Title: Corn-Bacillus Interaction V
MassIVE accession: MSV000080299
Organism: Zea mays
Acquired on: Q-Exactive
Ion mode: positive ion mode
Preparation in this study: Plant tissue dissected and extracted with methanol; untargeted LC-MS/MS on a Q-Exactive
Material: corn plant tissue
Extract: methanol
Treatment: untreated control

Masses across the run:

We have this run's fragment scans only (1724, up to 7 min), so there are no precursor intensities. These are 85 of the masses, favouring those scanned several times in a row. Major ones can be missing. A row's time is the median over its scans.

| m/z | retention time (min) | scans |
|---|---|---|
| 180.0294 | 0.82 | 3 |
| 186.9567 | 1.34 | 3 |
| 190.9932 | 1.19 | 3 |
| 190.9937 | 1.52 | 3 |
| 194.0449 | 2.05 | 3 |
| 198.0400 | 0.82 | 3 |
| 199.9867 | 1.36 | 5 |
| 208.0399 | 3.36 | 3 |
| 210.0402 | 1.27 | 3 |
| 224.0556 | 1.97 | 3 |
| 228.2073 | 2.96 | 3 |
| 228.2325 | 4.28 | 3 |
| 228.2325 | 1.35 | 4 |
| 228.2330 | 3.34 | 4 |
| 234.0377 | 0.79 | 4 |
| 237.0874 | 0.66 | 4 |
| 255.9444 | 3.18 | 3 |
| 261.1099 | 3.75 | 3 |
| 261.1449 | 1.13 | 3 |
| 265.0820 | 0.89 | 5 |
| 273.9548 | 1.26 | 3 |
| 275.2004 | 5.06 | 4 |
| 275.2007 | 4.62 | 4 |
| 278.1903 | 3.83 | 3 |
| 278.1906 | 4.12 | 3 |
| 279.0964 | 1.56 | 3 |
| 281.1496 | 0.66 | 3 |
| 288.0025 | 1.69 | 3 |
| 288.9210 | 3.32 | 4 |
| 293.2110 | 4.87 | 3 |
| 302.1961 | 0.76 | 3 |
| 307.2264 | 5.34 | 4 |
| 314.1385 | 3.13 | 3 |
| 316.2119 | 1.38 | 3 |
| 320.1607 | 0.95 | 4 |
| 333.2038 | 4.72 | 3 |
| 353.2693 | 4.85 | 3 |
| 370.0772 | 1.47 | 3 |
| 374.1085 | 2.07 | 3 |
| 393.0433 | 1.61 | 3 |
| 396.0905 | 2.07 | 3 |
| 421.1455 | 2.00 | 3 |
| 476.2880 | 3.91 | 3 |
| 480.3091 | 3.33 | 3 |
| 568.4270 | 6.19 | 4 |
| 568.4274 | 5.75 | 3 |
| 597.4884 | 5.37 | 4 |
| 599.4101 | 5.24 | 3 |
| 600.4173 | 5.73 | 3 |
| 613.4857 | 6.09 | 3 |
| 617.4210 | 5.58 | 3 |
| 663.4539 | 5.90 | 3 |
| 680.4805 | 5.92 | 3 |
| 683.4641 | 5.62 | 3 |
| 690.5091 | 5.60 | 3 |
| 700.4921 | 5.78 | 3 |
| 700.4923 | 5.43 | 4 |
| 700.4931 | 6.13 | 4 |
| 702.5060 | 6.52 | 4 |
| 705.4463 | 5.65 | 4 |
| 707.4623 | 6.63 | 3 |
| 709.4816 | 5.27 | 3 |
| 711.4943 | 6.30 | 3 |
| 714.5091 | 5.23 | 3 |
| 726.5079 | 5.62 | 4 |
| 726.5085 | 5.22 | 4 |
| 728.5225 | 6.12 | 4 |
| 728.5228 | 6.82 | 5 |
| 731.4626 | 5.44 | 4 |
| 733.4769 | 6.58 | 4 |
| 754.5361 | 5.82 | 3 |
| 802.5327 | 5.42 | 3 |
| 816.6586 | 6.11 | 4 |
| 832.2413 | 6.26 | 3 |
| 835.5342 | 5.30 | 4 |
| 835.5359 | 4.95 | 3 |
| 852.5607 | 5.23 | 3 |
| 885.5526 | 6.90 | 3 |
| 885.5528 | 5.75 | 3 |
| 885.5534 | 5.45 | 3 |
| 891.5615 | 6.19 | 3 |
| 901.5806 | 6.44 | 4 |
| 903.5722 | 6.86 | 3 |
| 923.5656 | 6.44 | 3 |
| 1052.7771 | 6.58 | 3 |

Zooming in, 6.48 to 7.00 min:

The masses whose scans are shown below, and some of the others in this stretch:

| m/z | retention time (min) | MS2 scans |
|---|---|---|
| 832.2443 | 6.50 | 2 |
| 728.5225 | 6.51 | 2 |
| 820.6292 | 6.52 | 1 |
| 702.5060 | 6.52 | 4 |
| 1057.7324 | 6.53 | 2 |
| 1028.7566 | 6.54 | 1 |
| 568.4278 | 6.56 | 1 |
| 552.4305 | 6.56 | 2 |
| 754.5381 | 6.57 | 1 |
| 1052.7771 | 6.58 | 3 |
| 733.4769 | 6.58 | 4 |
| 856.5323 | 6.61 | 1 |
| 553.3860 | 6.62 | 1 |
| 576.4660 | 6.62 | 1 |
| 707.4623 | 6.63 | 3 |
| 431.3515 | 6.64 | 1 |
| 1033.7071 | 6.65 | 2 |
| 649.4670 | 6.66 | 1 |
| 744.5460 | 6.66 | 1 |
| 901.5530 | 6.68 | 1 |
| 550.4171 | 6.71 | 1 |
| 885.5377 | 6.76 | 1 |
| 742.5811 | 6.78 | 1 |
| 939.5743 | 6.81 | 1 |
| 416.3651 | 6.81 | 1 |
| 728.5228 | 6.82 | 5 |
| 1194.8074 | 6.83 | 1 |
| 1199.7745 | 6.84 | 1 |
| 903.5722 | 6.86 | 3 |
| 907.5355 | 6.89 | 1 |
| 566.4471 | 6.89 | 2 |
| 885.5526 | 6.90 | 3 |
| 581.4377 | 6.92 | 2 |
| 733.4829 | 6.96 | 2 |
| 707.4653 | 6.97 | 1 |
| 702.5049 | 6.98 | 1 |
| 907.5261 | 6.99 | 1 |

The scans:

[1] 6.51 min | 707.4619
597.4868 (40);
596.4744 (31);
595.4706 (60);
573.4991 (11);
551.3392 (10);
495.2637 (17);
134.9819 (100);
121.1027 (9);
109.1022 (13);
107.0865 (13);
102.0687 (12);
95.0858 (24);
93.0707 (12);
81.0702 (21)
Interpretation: Best ion formula, uncertain: C38H69NaO8P+. This scan alone may not settle the call. (p = 0.68).
Fragment ions: m/z 81.0702 C6H9+; m/z 93.0707 C7H9+; m/z 95.0858 C7H11+; m/z 107.0865 C8H11+; m/z 109.1022 C8H13+; m/z 134.9819 CH5NaO4P+; m/z 597.4868 C37H66NaO4+
Structure candidates for C38H69O8P [M+Na]+, most likely first: CCC=CCC=CCC=CCCCCCCCC(=O)OC(COC(=O)CCCCCCCCCCCCCCC)COP(=O)(O)OC 0.11; CCCC=CCC=CCCCCCCCC(=O)OC(COC(=O)CCCCCCCC=CCCCCCCCC)COP(=O)(O)OC 0.04; CCC=CCC=CCC=CCCCCCCCCCC(=O)OC(COC(=O)CCCCCCCCCCCCC)COP(=O)(O)OC 0.04; something else 0.81

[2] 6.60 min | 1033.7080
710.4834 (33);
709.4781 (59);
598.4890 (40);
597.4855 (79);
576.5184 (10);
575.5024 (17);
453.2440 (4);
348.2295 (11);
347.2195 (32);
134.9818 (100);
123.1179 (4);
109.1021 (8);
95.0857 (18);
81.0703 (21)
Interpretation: Fragments with one fitting formula: 109.1021 C8H13+, 95.0857 C7H11+, 81.0703 C6H9+.

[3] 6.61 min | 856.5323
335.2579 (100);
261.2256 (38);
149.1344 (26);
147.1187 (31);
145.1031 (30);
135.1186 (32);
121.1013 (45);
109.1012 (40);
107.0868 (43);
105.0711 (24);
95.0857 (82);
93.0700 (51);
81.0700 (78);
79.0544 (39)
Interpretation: Fragments with one fitting formula: 121.1013 C9H13+, 109.1012 C8H13+, 95.0857 C7H11+, 93.0700 C7H9+, 81.0700 C6H9+, 79.0544 C6H7+.

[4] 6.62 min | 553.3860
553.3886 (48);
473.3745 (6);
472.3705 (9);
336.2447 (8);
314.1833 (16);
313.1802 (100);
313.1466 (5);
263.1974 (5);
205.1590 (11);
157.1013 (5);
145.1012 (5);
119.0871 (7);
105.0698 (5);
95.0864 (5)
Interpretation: Best ion formula, uncertain: C30H58NaO5S+. This scan alone may not settle the call. (p = 0.65).
Fragment ions: m/z 95.0864 C7H11+; m/z 105.0698 C8H9+; m/z 145.1012 C11H13+; m/z 157.1013 C12H13+; m/z 205.1590 C14H21O+; m/z 263.1974 C15H28NaO2+; m/z 313.1466 C14H26NaO4S+; m/z 313.1802 C15H30NaO3S+; m/z 553.3886 C30H58NaO5S+ (precursor)
Structure candidates for C30H58O5S [M+Na]+, most likely first: Didodecyl 3,3'-sulphinylbispropionate, CCCCCCCCCCCCOC(=O)CC[S+]([O-])CCC(=O)OCCCCCCCCCCCC 0.20; something else 0.80

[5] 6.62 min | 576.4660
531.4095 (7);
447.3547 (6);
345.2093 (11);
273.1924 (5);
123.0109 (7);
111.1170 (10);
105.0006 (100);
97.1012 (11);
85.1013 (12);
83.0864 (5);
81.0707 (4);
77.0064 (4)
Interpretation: C32H66NO5S+; most likely C32H62O5S as [M+NH4]+. No structure assigned. (p = 0.81). Class: Carboxylic acids and derivatives.
Fragment ions: m/z 77.0064 C2H5OS+; m/z 81.0707 C6H9+; m/z 83.0864 C6H11+; m/z 85.1013 C6H13+; m/z 97.1012 C7H13+; m/z 105.0006 C3H5O2S+; m/z 111.1170 C8H15+; m/z 123.0109 C3H7O3S+; m/z 531.4095 C30H59O5S+
Structure candidates for C32H62O5S [M+NH4]+, most likely first: CCCCCCCCCCCCCCOC(=O)CCS(=O)CCC(=O)OCCCCCCCCCCCC (in silico) 0.19; something else 0.81

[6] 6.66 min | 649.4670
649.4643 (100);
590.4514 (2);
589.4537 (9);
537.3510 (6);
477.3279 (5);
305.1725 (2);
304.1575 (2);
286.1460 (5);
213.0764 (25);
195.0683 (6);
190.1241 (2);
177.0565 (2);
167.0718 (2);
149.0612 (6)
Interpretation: Composition C36H66NaO8+; not identified further. This scan alone may not settle the call.

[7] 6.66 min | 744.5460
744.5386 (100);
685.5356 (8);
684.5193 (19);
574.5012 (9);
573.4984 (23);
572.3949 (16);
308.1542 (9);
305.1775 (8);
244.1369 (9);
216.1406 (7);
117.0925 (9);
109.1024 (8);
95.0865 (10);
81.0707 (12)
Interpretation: Fragments with one fitting formula: 95.0865 C7H11+, 81.0707 C6H9+.

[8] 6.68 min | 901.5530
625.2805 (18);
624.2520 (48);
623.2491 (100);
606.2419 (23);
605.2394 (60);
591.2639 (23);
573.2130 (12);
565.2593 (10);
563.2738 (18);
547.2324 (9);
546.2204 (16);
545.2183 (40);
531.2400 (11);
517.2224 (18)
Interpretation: C55H73N4O7+; most likely C55H72N4O7 as [M+H]+. No structure assigned. (p = 0.85). Class: Tetrapyrroles and derivatives.
Fragment ions: m/z 545.2183 C33H29N4O4+; m/z 547.2324 C33H31N4O4+; m/z 563.2738 C32H39N2O7+; m/z 565.2593 C36H37O6+; m/z 573.2130 C34H29N4O5+; m/z 591.2639 C35H35N4O5+; m/z 605.2394 C35H33N4O6+; m/z 623.2491 C35H35N4O7+
Structure candidates for C55H72N4O7 [M+H]+, most likely first: C=Cc1c(C)c2cc3nc(c4c5[nH]c(cc6nc(cc1[nH]2)C(C=O)=C6CC)c(C)c5C(=O)C4(O)C(=O)OC)C(CCC(=O)OCC=C(C)CCCC(C)CCCC(C)CCCC(C)C)C3C 0.25; something else 0.75

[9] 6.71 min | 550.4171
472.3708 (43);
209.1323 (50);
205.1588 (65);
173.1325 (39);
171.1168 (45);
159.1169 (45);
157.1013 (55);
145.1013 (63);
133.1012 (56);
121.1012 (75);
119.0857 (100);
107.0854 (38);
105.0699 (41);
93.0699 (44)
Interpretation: Losses from the precursor: C6H6 to 472.3708. Fragments with one fitting formula: 173.1325 C13H17+, 171.1168 C13H15+, 159.1169 C12H15+, 157.1013 C12H13+, 145.1013 C11H13+, 133.1012 C10H13+, 121.1012 C9H13+, 119.0857 C9H11+, 107.0854 C8H11+, 105.0699 C8H9+, 93.0699 C7H9+.

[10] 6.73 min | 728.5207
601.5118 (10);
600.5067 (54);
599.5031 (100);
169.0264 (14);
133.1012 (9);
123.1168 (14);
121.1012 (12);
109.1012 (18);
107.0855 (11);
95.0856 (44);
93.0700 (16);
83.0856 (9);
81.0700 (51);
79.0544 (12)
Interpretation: [M+NH4]+ of C40H71O8P; probably CCCCCC=CCC=CCCCCCCCC(=O)OCC(COP(=O)(O)OC)OC(=O)CCCCCCCC=CCC=CCCCCC or a near isomer. (p = 0.72).
Fragment ions: m/z 79.0544 C6H7+; m/z 81.0700 C6H9+; m/z 83.0856 C6H11+; m/z 93.0700 C7H9+; m/z 95.0856 C7H11+; m/z 107.0855 C8H11+; m/z 109.1012 C8H13+; m/z 121.1012 C9H13+; m/z 123.1168 C9H15+; m/z 133.1012 C10H13+; m/z 169.0264 C4H10O5P+; m/z 599.5031 C39H67O4+

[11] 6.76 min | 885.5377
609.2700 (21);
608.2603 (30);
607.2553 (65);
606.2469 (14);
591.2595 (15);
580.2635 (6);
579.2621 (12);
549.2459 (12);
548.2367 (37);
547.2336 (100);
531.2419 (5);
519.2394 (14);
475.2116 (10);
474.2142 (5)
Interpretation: Best ion formula, uncertain: C45H77N2O15+. The call may need more than this one scan. (p = 0.58).
Fragment ions: m/z 474.2142 C25H32NO8+; m/z 519.2394 C19H39N2O14+; m/z 547.2336 C20H39N2O15+; m/z 579.2621 C26H43O14+
Structure candidates for C45H76N2O15 [M+H]+, most likely first: spiramycin II, COC1C(OC(C)=O)CC(=O)OC(C)CC=CC=CC(OC2CCC(N(C)C)C(C)O2)C(C)CC(CC=O)C1OC1OC(C)C(OC2CC(C)(O)C(O)C(C)O2)C(N(C)C)C1O 0.27; COC1C(O)CC(=O)OC(C)CC=CC=CC(OC2CCC(N(C)C)C(C)O2)C(C)CC(CC=O)C1OC1OC(C)C(OC2CC(C)(O)C(O)C(C)O2)C(N(C)C)C1OC(C)=O 0.05; something else 0.68

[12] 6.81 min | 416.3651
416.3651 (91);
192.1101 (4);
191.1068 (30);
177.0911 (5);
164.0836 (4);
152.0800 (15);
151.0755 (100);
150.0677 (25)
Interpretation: Ranked ion formulas (unconfirmed): C24H51NO2P+ 0.10.

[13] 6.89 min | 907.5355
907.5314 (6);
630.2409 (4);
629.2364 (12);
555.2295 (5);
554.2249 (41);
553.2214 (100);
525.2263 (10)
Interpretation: Best ion formula, uncertain: C55H72N4NaO6+. (p = 0.51).
Structure candidates for C55H72N4O6 [M+Na]+, most likely first: Pheophytin-b, C=Cc1c(C)c2cc3nc(c4c5[nH]c(cc6nc(cc1[nH]2)C(C=O)=C6CC)c(C)c5C(=O)C4C(=O)OC)C(CCC(=O)OCC=C(C)CCCC(C)CCCC(C)CCCC(C)C)C3C 0.13; something else 0.87

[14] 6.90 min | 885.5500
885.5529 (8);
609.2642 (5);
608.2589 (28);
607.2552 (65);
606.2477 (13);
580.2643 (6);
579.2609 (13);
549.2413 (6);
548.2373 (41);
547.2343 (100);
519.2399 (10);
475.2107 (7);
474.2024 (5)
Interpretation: C55H73N4O6+; most likely C55H72N4O6 as [M+H]+. No structure assigned. (p = 0.88). Class: Tetrapyrroles and derivatives.
Fragment ions: m/z 474.2024 C27H28N3O5+; m/z 519.2399 C32H31N4O3+; m/z 547.2343 C33H31N4O4+; m/z 579.2609 C34H35N4O5+; m/z 606.2477 C35H34N4O6+•; m/z 607.2552 C35H35N4O6+; m/z 885.5529 C55H73N4O6+ (precursor)

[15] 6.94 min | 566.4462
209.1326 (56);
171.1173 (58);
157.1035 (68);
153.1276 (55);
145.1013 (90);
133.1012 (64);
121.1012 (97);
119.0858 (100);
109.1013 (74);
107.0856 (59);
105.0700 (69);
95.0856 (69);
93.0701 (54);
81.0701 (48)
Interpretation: Fragments with one fitting formula: 171.1173 C13H15+, 145.1013 C11H13+, 133.1012 C10H13+, 121.1012 C9H13+, 119.0858 C9H11+, 109.1013 C8H13+, 107.0856 C8H11+, 105.0700 C8H9+, 95.0856 C7H11+, 93.0701 C7H9+, 81.0701 C6H9+.

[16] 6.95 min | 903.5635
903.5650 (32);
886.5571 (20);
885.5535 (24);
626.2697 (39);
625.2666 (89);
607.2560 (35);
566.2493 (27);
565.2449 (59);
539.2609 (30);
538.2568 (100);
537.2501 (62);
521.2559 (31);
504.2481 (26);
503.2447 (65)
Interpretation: Best ion formula, uncertain: C55H75N4O7+. This scan alone may not settle the call. (p = 0.71).
Fragment ions: m/z 537.2501 C32H33N4O4+; m/z 565.2449 C33H33N4O5+; m/z 607.2560 C35H35N4O6+; m/z 625.2666 C35H37N4O7+; m/z 885.5535 C55H73N4O6+; m/z 886.5571 C55H74N4O6+•; m/z 903.5650 C55H75N4O7+ (precursor)
Structure candidates for C55H74N4O7 [M+H]+, most likely first: C=Cc1c(C)c2cc3nc(c4c5nc(cc6[nH]c(cc1[nH]2)c(C)c6CC)C(C)=C5C(=O)OC4(O)C(=O)OC)C(CCC(=O)OCC=C(C)CCCC(C)CCCC(C)CCCC(C)C)C3C 0.07; CCC1=C(C)C2=NC1=CC1=C(C)C3=C(O)C(O)(C(=O)OC)C(=C4NC(=CC5=NC(=C2)C(C(C)=O)=C5C)C(C)C4CCC(=O)OCC=C(C)CCCC(C)CCCC(C)CCCC(C)C)C3=N1 0.04; something else 0.89

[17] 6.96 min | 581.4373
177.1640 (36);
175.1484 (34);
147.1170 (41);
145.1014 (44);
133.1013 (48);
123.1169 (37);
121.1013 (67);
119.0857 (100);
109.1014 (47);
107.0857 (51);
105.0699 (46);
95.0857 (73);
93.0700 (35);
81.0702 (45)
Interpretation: C41H57O2+; most likely C41H56O2 as [M+H]+. No structure assigned. (p = 0.72).
Fragment ions: m/z 81.0702 C6H9+; m/z 93.0700 C7H9+; m/z 95.0857 C7H11+; m/z 105.0699 C8H9+; m/z 107.0857 C8H11+; m/z 109.1014 C8H13+; m/z 119.0857 C9H11+; m/z 121.1013 C9H13+; m/z 123.1169 C9H15+; m/z 133.1013 C10H13+; m/z 145.1014 C11H13+; m/z 147.1170 C11H15+; m/z 175.1484 C13H19+; m/z 177.1640 C13H21+

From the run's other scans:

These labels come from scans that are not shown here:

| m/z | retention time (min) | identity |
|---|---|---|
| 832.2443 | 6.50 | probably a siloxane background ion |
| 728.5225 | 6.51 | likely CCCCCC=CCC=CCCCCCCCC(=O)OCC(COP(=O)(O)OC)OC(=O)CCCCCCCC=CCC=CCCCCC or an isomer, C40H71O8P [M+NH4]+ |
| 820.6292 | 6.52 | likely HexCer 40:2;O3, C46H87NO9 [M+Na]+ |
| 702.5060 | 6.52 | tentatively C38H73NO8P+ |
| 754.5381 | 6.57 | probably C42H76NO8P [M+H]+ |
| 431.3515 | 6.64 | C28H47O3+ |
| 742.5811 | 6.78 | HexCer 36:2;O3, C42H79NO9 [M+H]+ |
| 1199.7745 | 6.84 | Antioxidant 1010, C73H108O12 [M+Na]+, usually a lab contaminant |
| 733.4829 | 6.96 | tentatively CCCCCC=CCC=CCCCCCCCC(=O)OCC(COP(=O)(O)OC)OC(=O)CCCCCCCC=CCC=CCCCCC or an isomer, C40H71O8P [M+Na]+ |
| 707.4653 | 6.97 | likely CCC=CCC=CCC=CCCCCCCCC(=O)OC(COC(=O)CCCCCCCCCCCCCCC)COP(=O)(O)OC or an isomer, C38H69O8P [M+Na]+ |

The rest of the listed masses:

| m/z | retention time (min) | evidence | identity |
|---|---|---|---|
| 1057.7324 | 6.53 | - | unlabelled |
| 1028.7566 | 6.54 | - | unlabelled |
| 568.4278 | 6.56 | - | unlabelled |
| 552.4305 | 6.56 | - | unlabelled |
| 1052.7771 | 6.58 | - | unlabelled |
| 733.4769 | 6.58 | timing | probably [M+Na]+ of the molecule that gives 728.5225 (C40H71O8P) |
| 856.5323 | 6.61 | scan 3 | unlabelled |
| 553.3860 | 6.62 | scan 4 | tentatively C30H58NaO5S+ |
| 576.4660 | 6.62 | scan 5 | probably C32H62O5S [M+NH4]+ |
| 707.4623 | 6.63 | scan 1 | tentatively C38H69NaO8P+ |
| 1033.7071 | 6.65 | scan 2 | unlabelled |
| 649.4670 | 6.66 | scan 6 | probably C36H66NaO8+ |
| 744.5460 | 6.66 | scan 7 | unlabelled |
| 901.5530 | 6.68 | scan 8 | probably C55H72N4O7 [M+H]+ |
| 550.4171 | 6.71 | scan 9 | unlabelled |
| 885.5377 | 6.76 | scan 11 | tentatively C45H77N2O15+ |
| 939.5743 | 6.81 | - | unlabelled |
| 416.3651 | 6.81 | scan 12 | unlabelled |
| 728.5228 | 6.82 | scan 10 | likely CCCCCC=CCC=CCCCCCCCC(=O)OCC(COP(=O)(O)OC)OC(=O)CCCCCCCC=CCC=CCCCCC or an isomer, C40H71O8P [M+NH4]+ |
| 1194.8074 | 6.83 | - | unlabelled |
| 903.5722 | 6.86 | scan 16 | tentatively C55H75N4O7+ |
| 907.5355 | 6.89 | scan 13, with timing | probably [M+Na]+ of the molecule that gives 885.5526 (C55H72N4O6) |
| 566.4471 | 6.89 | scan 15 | unlabelled |
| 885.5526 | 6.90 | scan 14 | probably C55H72N4O6 [M+H]+ |
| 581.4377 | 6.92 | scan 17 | probably C41H56O2 [M+H]+ |
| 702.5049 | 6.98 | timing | probably [M+NH4]+ of the molecule that gives 707.4653 (C38H69O8P) |
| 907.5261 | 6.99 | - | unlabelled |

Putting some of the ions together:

- At 6.51 min, 2 masses probably come from one molecule, likely CCCCCC=CCC=CCCCCCCCC(=O)OCC(COP(=O)(O)OC)OC(=O)CCCCCCCC=CCC=CCCCCC or an isomer (C40H71O8P): 728.5225 [M+NH4]+ and 733.4769 [M+Na]+.
- At 6.90 min, 2 masses probably come from one molecule, C55H72N4O6: 885.5526 [M+H]+ and 907.5355 [M+Na]+.
- At 6.97 min, 2 masses probably come from one molecule, likely CCC=CCC=CCC=CCCCCCCCC(=O)OC(COC(=O)CCCCCCCCCCCCCCC)COP(=O)(O)OC or an isomer (C38H69O8P): 707.4653 [M+Na]+ and 702.5049 [M+NH4]+.